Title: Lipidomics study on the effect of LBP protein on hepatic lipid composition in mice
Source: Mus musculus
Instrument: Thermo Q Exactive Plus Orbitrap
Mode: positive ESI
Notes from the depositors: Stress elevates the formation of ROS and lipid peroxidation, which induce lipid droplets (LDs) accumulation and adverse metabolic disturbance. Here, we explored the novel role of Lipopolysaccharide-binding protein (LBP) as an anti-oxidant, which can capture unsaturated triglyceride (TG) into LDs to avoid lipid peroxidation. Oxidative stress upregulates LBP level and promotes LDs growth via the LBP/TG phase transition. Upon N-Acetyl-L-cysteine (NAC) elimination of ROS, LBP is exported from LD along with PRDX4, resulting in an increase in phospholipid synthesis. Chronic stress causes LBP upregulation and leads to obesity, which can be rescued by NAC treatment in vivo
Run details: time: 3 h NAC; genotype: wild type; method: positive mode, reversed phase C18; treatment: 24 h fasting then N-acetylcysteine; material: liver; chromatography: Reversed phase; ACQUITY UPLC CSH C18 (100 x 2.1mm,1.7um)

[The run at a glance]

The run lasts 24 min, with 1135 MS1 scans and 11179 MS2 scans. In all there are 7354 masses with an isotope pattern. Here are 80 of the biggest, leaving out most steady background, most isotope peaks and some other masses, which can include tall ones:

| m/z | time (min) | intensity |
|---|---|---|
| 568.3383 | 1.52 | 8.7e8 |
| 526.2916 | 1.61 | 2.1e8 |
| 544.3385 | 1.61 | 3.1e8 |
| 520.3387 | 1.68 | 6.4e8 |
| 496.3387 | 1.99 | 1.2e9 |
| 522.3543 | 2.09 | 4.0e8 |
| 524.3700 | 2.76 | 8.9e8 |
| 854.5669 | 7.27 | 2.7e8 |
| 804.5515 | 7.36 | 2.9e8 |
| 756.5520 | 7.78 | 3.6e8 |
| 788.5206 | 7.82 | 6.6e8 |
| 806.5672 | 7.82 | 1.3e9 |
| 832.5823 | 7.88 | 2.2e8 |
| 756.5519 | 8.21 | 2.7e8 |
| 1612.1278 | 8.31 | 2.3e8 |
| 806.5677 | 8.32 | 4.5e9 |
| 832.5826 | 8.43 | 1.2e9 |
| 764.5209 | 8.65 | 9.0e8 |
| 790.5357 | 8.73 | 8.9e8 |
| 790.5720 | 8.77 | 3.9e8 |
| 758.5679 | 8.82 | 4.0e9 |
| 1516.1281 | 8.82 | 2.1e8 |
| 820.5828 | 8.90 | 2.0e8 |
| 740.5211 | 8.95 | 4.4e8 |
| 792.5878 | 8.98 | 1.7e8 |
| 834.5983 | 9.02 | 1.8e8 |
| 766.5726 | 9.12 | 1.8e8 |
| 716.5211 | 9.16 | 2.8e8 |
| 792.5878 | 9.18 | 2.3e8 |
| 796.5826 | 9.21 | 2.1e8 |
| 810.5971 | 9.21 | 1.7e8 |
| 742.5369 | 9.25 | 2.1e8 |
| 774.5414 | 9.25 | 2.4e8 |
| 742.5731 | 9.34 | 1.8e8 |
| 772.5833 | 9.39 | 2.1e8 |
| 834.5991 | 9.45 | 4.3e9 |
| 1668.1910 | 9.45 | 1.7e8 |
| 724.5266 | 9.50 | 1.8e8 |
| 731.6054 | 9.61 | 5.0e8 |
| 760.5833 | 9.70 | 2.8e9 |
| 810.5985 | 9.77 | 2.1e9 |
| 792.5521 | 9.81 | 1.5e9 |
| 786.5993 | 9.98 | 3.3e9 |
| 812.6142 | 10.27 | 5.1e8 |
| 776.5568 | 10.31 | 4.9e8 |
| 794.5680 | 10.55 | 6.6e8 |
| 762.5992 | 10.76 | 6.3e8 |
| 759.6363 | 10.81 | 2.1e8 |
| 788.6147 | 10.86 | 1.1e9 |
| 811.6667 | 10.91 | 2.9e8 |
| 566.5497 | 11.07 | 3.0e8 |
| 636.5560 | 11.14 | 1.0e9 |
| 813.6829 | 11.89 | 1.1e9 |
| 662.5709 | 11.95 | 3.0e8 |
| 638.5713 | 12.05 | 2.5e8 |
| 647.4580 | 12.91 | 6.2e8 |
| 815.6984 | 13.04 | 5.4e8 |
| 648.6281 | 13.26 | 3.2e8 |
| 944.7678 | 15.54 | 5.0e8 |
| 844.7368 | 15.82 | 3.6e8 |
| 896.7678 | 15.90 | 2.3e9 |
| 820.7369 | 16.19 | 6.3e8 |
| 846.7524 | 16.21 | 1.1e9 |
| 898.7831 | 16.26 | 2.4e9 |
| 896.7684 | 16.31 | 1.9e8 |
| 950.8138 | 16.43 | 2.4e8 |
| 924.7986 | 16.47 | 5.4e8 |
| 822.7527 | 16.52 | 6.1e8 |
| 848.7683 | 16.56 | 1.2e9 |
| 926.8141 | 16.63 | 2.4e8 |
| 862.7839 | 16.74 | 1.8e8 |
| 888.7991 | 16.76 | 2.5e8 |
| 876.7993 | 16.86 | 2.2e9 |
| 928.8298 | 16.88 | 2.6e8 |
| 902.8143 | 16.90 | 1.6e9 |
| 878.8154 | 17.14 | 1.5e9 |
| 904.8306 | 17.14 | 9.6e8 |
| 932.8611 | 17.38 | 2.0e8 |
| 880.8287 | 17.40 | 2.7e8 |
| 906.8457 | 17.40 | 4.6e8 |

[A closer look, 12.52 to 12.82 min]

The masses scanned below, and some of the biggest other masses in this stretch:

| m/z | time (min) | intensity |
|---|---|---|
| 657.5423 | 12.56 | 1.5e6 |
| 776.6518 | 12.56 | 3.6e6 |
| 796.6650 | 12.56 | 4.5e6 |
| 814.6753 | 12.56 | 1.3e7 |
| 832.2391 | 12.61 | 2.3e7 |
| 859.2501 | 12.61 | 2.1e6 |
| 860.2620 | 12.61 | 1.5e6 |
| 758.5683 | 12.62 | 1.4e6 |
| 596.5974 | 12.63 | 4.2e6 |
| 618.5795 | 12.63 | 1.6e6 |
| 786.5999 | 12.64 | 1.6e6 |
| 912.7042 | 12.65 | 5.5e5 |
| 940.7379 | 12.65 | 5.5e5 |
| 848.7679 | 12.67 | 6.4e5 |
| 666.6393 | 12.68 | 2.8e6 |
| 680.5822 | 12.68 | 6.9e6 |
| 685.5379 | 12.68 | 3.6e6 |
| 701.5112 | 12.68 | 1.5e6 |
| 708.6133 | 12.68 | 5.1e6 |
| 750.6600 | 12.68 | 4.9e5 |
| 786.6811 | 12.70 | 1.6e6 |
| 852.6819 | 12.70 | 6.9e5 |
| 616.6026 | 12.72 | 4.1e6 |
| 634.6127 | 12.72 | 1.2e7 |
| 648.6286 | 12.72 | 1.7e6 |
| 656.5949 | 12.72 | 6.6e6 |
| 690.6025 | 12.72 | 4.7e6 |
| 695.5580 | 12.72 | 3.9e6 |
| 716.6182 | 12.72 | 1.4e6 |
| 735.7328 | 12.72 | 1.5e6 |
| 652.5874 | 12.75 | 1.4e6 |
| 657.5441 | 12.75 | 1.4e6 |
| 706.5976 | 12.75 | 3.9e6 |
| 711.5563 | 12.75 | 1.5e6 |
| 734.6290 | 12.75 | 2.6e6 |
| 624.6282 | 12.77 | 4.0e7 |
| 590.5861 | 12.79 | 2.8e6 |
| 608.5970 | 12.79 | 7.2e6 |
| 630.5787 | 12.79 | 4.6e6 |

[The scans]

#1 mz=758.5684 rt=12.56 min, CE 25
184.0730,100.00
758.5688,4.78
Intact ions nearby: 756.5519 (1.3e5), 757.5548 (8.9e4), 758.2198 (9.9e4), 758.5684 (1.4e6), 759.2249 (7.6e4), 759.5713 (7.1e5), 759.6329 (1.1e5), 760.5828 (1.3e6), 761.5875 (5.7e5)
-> [M+H]+ of PC 34:2, C42H80NO8P. Estimated probability 0.99.
Peaks: 758.5688: precursor | 184.0730: C5H15NO4P+

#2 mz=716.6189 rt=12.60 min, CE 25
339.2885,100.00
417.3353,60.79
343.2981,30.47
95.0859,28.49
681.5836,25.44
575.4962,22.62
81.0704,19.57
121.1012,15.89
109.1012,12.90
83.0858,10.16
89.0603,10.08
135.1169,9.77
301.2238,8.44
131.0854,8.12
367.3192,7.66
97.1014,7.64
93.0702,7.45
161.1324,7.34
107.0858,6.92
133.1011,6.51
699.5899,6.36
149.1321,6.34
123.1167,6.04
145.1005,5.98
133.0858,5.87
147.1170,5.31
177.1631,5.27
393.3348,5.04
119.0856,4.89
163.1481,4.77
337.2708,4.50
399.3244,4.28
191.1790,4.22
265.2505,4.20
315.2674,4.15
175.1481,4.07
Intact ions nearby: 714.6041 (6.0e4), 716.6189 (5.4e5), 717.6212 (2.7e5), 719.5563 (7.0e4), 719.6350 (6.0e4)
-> [M+NH4]+ of DG 18:1_24:4, C45H78O5 (rule-based lipid annotation).
Peaks: 681.5836: C45H77O4+ | 417.3353: C27H45O3+ | 339.2885: C21H39O3+ | 315.2674: C22H35O+ | 191.1790: C14H23+ | 177.1631: C13H21+ | 175.1481: C13H19+ | 163.1481: C12H19+ | 161.1324: C12H17+ | 149.1321: C11H17+ | 147.1170: C11H15+ | 145.1005: C11H13+ | 135.1169: C10H15+ | 133.1011: C10H13+ | 131.0854: C10H11+ | 123.1167: C9H15+ | 121.1012: C9H13+ | 119.0856: C9H11+ | 109.1012: C8H13+ | 107.0858: C8H11+ | 97.1014: C7H13+ | 95.0859: C7H11+ | 93.0702: C7H9+ | 83.0858: C6H11+ | 81.0704: C6H9+

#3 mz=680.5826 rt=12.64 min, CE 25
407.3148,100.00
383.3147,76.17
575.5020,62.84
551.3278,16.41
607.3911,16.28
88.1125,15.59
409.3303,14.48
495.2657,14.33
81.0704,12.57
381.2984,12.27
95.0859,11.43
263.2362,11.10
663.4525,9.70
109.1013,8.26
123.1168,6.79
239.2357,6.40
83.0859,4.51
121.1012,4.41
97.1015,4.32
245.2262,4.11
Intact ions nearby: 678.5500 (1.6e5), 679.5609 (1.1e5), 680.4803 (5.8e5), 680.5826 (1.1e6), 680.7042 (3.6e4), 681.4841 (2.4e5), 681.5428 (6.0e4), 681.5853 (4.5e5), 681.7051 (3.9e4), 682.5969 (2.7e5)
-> Ion formula C41H78NO6+; adduct and structure open. Estimated probability 0.98. Likely class: Glycerolipids.
Peaks: 575.5020: C37H67O4+ | 409.3303: C25H45O4+ | 407.3148: C25H43O4+ | 383.3147: C23H43O4+ | 263.2362: C18H31O+ | 245.2262: C18H29+ | 123.1168: C9H15+ | 121.1012: C9H13+ | 109.1013: C8H13+ | 97.1015: C7H13+ | 95.0859: C7H11+ | 83.0859: C6H11+ | 81.0704: C6H9+

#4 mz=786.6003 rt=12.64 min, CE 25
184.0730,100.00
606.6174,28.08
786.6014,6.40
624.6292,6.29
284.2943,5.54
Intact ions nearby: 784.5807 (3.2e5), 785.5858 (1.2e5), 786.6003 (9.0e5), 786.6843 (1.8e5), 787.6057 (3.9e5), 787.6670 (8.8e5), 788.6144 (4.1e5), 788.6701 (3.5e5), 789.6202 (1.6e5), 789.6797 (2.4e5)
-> phosphatidylcholine; PC 36:2; C44H84NO8P; [M+H]+.
Peaks: 786.6014: precursor | 624.6292: C40H82NO3+ | 606.6174: C40H80NO2+ | 284.2943: C18H38NO+ | 184.0730: C5H15NO4P+

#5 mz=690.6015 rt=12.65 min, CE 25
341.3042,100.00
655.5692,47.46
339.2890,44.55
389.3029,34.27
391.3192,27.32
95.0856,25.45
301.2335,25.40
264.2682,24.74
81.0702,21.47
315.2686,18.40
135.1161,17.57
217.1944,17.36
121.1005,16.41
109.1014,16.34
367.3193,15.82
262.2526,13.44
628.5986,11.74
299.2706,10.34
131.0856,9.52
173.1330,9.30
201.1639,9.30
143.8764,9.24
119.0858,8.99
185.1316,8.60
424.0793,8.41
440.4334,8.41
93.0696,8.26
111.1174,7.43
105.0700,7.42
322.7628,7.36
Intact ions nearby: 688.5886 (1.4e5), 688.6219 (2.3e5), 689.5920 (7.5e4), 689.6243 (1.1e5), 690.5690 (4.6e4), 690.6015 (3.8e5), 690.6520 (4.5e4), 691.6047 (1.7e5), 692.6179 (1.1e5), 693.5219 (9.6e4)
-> Ion formula C43H80NO5+; adduct and structure open. Estimated probability 0.97. Likely class: Glycerolipids.
Peaks: 655.5692: C43H75O4+ | 341.3042: C21H41O3+ | 339.2890: C21H39O3+ | 315.2686: C22H35O+ | 264.2682: C18H34N+ | 262.2526: C18H32N+ | 201.1639: C15H21+ | 173.1330: C13H17+ | 135.1161: C10H15+ | 131.0856: C10H11+ | 121.1005: C9H13+ | 119.0858: C9H11+ | 111.1174: C8H15+ | 109.1014: C8H13+ | 105.0700: C8H9+ | 95.0856: C7H11+ | 93.0696: C7H9+ | 81.0702: C6H9+

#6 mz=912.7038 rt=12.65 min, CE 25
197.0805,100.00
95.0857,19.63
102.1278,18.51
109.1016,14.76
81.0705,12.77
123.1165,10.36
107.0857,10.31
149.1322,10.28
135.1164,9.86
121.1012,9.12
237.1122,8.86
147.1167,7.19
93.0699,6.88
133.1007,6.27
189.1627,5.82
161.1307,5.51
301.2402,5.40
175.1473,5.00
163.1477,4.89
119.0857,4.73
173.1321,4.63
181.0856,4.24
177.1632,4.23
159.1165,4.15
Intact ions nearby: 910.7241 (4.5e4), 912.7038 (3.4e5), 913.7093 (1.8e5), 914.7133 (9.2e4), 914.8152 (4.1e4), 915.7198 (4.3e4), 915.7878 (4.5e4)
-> C59H94NO6+; most likely C59H90O6 as [M+NH4]+. No structure assigned. Estimated probability 0.75.
Peaks: 237.1122: C13H17O4+ | 197.0805: C10H13O4+ | 181.0856: C10H13O3+ | 177.1632: C13H21+ | 173.1321: C13H17+ | 163.1477: C12H19+ | 159.1165: C12H15+ | 149.1322: C11H17+ | 147.1167: C11H15+ | 135.1164: C10H15+ | 133.1007: C10H13+ | 123.1165: C9H15+ | 121.1012: C9H13+ | 119.0857: C9H11+ | 109.1016: C8H13+ | 107.0857: C8H11+ | 95.0857: C7H11+ | 93.0699: C7H9+ | 81.0705: C6H9+

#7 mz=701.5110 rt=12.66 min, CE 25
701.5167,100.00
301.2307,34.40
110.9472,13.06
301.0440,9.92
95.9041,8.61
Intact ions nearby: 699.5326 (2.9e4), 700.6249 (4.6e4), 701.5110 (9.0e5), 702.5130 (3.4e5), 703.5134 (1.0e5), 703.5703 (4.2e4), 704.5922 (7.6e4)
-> Appears at about the same time as scan 3, and the two masses fit one molecule, C41H74O6, as [M+NH4]+ there and [M+K]+ here. So this ion is probably C41H74KO6+.
Peaks: 701.5167: precursor | 301.2307: C19H34K+ | 110.9472: C2KO3+

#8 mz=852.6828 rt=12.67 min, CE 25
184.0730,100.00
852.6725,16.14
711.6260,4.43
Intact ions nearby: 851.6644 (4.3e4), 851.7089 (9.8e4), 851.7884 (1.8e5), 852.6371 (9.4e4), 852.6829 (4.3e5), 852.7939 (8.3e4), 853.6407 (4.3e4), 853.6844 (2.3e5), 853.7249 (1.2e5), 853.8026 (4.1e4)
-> Lipid: PC O-42:4 (C50H94NO7P, [M+H]+).
Peaks: 184.0730: C5H15NO4P+

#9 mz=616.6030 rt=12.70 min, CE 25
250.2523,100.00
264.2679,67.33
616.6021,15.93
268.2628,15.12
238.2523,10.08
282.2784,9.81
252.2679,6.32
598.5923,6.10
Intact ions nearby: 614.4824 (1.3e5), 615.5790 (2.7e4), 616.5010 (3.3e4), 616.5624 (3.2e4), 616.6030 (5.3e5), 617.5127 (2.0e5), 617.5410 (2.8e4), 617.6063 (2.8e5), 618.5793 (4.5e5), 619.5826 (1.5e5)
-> Ion formula C41H78NO2+; adduct and structure open. Estimated probability 0.99. Likely class: Sphingolipids.
Peaks: 616.6021: precursor | 598.5923: C41H76NO+ | 282.2784: C18H36NO+ | 268.2628: C17H34NO+ | 264.2679: C18H34N+ | 252.2679: C17H34N+ | 250.2523: C17H32N+ | 238.2523: C16H32N+

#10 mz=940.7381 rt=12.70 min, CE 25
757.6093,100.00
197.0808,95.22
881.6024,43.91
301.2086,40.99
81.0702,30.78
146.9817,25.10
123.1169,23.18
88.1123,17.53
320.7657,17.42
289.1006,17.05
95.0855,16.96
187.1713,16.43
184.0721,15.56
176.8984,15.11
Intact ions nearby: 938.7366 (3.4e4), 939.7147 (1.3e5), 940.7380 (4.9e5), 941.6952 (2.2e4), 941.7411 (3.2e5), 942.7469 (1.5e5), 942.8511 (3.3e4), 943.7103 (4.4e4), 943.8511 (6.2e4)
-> Small ions: 123.1169 C9H15+, 95.0855 C7H11+, 88.1123 C5H14N+, 81.0702 C6H9+. Formula: undetermined. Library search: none.

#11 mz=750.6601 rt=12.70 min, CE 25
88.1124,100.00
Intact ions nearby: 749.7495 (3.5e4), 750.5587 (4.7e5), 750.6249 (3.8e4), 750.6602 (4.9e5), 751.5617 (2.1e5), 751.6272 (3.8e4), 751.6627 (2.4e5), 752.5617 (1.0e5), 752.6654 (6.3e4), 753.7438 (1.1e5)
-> Small ions: 88.1124 C5H14N+. Formula candidates: C46H88NO6+, score 0.91. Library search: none. The spectrum may be mixed.

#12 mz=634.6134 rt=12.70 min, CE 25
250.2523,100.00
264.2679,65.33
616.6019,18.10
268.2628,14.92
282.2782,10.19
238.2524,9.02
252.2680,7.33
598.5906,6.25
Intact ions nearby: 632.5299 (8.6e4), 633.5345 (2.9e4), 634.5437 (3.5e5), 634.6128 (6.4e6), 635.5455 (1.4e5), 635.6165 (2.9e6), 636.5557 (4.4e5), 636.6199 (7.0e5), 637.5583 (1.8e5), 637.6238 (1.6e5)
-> Fragments are those of a ceramide. Mass fits Cer 41:2;O2, C41H79NO3, as [M+H]+.
Peaks: 616.6019: C41H78NO2+ | 598.5906: C41H76NO+ | 268.2628: C17H34NO+ | 264.2679: C18H34N+ | 252.2680: C17H34N+ | 250.2523: C17H32N+ | 238.2524: C16H32N+

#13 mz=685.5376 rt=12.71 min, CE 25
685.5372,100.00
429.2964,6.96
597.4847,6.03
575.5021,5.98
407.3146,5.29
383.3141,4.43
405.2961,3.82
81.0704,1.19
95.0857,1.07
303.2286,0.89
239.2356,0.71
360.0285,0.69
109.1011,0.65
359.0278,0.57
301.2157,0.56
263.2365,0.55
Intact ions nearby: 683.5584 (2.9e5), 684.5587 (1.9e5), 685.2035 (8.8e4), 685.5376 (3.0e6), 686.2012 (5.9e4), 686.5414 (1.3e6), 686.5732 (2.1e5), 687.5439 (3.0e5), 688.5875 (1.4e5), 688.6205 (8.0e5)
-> Comes out with scan 3, and the two masses fit one molecule, C41H74O6, as [M+NH4]+ there and [M+Na]+ here. So this ion is probably C41H74NaO6+.
Peaks: 685.5372: precursor | 597.4847: C37H66NaO4+ | 429.2964: C25H42NaO4+ | 383.3141: C21H44NaO4+ | 303.2286: C18H32NaO2+ | 263.2365: C18H31O+ | 109.1011: C8H13+ | 95.0857: C7H11+ | 81.0704: C6H9+

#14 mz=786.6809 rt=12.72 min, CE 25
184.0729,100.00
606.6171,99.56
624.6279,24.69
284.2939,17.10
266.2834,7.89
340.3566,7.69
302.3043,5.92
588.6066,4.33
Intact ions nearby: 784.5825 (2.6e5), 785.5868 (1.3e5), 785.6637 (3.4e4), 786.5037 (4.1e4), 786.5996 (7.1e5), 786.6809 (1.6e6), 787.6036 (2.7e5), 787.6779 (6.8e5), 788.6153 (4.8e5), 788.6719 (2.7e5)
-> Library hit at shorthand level: HexCer 40:0;O2 | C46H91NO8 | [M+H]+.
Peaks: 624.6279: C40H82NO3+ | 606.6171: C40H80NO2+ | 588.6066: C40H78NO+ | 340.3566: C22H46NO+

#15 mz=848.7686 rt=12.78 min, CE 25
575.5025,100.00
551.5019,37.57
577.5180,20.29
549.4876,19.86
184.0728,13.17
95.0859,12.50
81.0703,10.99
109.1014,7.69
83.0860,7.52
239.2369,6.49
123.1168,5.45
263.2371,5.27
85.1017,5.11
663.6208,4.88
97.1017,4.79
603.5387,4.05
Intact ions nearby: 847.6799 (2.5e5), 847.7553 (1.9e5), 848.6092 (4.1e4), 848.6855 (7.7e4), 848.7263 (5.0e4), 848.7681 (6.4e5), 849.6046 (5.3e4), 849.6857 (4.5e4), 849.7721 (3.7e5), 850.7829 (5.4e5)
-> triacylglycerol; TG 50:2; C53H98O6; [M+NH4]+.
Peaks: 577.5180: C37H69O4+ | 575.5025: C37H67O4+ | 551.5019: C35H67O4+ | 549.4876: C35H65O4+ | 263.2371: C18H31O+ | 239.2369: C16H31O+ | 123.1168: C9H15+ | 109.1014: C8H13+ | 97.1017: C7H13+ | 95.0859: C7H11+ | 85.1017: C6H13+ | 83.0860: C6H11+ | 81.0703: C6H9+

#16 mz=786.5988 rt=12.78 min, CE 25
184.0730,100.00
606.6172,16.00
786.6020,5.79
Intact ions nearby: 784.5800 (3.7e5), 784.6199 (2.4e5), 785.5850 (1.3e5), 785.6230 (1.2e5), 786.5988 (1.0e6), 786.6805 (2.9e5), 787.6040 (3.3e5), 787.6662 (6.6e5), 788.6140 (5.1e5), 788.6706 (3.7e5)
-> PC 36:2, C44H84NO8P, [M+H]+; phosphatidylcholine by its class-specific fragments. Only the total of carbons and double bonds is known.
Peaks: 786.6020: precursor | 606.6172: C40H80NO2+ | 184.0730: C5H15NO4P+

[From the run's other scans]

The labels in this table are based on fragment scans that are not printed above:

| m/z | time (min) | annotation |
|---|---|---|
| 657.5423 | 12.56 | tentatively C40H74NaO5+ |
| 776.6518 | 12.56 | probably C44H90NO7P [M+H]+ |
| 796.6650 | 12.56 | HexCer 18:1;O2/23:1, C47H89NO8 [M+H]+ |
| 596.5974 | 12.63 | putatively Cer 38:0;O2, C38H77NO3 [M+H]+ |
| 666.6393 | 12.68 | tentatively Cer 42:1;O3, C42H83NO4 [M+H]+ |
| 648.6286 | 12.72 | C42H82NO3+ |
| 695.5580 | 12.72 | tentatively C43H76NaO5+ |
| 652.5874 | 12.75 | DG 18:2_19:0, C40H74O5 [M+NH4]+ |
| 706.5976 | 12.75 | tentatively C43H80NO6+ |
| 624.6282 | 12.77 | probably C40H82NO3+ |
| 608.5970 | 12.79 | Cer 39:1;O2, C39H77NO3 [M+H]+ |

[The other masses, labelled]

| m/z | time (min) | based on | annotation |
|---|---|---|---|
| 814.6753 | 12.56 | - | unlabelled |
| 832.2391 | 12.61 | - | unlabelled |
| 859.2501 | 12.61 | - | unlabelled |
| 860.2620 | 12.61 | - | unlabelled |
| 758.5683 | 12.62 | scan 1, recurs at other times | PC 34:2, C42H80NO8P [M+H]+ (perhaps background, or a peak's tail) |
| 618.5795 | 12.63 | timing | probably [M+Na]+ of the molecule that gives 596.5974 (putatively Cer 38:0;O2) |
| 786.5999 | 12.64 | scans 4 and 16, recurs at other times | PC 36:2, C44H84NO8P [M+H]+ (perhaps background, or a peak's tail) |
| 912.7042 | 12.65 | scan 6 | probably C59H90O6 [M+NH4]+ |
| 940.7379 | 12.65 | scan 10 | unlabelled |
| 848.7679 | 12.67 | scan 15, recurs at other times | TG 50:2, C53H98O6 [M+NH4]+ (perhaps background, or a peak's tail) |
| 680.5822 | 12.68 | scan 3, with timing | probably [M+NH4]+ of the molecule that gives 685.5379 (C41H74O6) |
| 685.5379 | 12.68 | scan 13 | probably C41H74O6 [M+Na]+ |
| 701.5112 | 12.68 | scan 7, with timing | probably [M+K]+ of the molecule that gives 685.5379 (C41H74O6) |
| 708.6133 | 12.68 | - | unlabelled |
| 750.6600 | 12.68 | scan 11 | unlabelled |
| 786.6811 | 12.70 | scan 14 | putatively HexCer 40:0;O2, C46H91NO8 [M+H]+ |
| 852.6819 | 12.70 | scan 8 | PC O-42:4, C50H94NO7P [M+H]+ |
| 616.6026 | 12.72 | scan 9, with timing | probably [M+H-H2O]+ of the molecule that gives 634.6127 (Cer 41:2;O2) |
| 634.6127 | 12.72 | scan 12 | Cer 41:2;O2, C41H79NO3 [M+H]+ |
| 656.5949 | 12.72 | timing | probably [M+Na]+ of the molecule that gives 634.6127 (Cer 41:2;O2) |
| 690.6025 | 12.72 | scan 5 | C43H80NO5+ |
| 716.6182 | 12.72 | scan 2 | DG 18:1_24:4, C45H78O5 [M+NH4]+ |
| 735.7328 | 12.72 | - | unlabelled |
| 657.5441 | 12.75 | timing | probably [M+Na]+ of the molecule that gives 652.5874 (DG 18:2_19:0) |
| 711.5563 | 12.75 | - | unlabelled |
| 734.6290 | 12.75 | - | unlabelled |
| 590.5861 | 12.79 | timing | probably [M+H-H2O]+ of the molecule that gives 608.5970 (Cer 39:1;O2) |
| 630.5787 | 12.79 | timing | probably [M+Na]+ of the molecule that gives 608.5970 (Cer 39:1;O2) |

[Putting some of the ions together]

- At 12.63 min, 2 masses probably come from one molecule, putatively Cer 38:0;O2 (C38H77NO3): 596.5974 [M+H]+ and 618.5795 [M+Na]+.
- At 12.68 min, 3 masses probably come from one molecule, C41H74O6: 685.5379 [M+Na]+, 680.5822 [M+NH4]+ and 701.5112 [M+K]+.
- At 12.72 min, 3 masses probably come from one molecule, Cer 41:2;O2 (C41H79NO3): 634.6127 [M+H]+, 656.5949 [M+Na]+ and 616.6026 [M+H-H2O]+.
- At 12.75 min, 2 masses probably come from one molecule, DG 18:2_19:0 (C40H74O5): 652.5874 [M+NH4]+ and 657.5441 [M+Na]+.
- At 12.79 min, 3 masses probably come from one molecule, Cer 39:1;O2 (C39H77NO3): 608.5970 [M+H]+, 630.5787 [M+Na]+ and 590.5861 [M+H-H2O]+.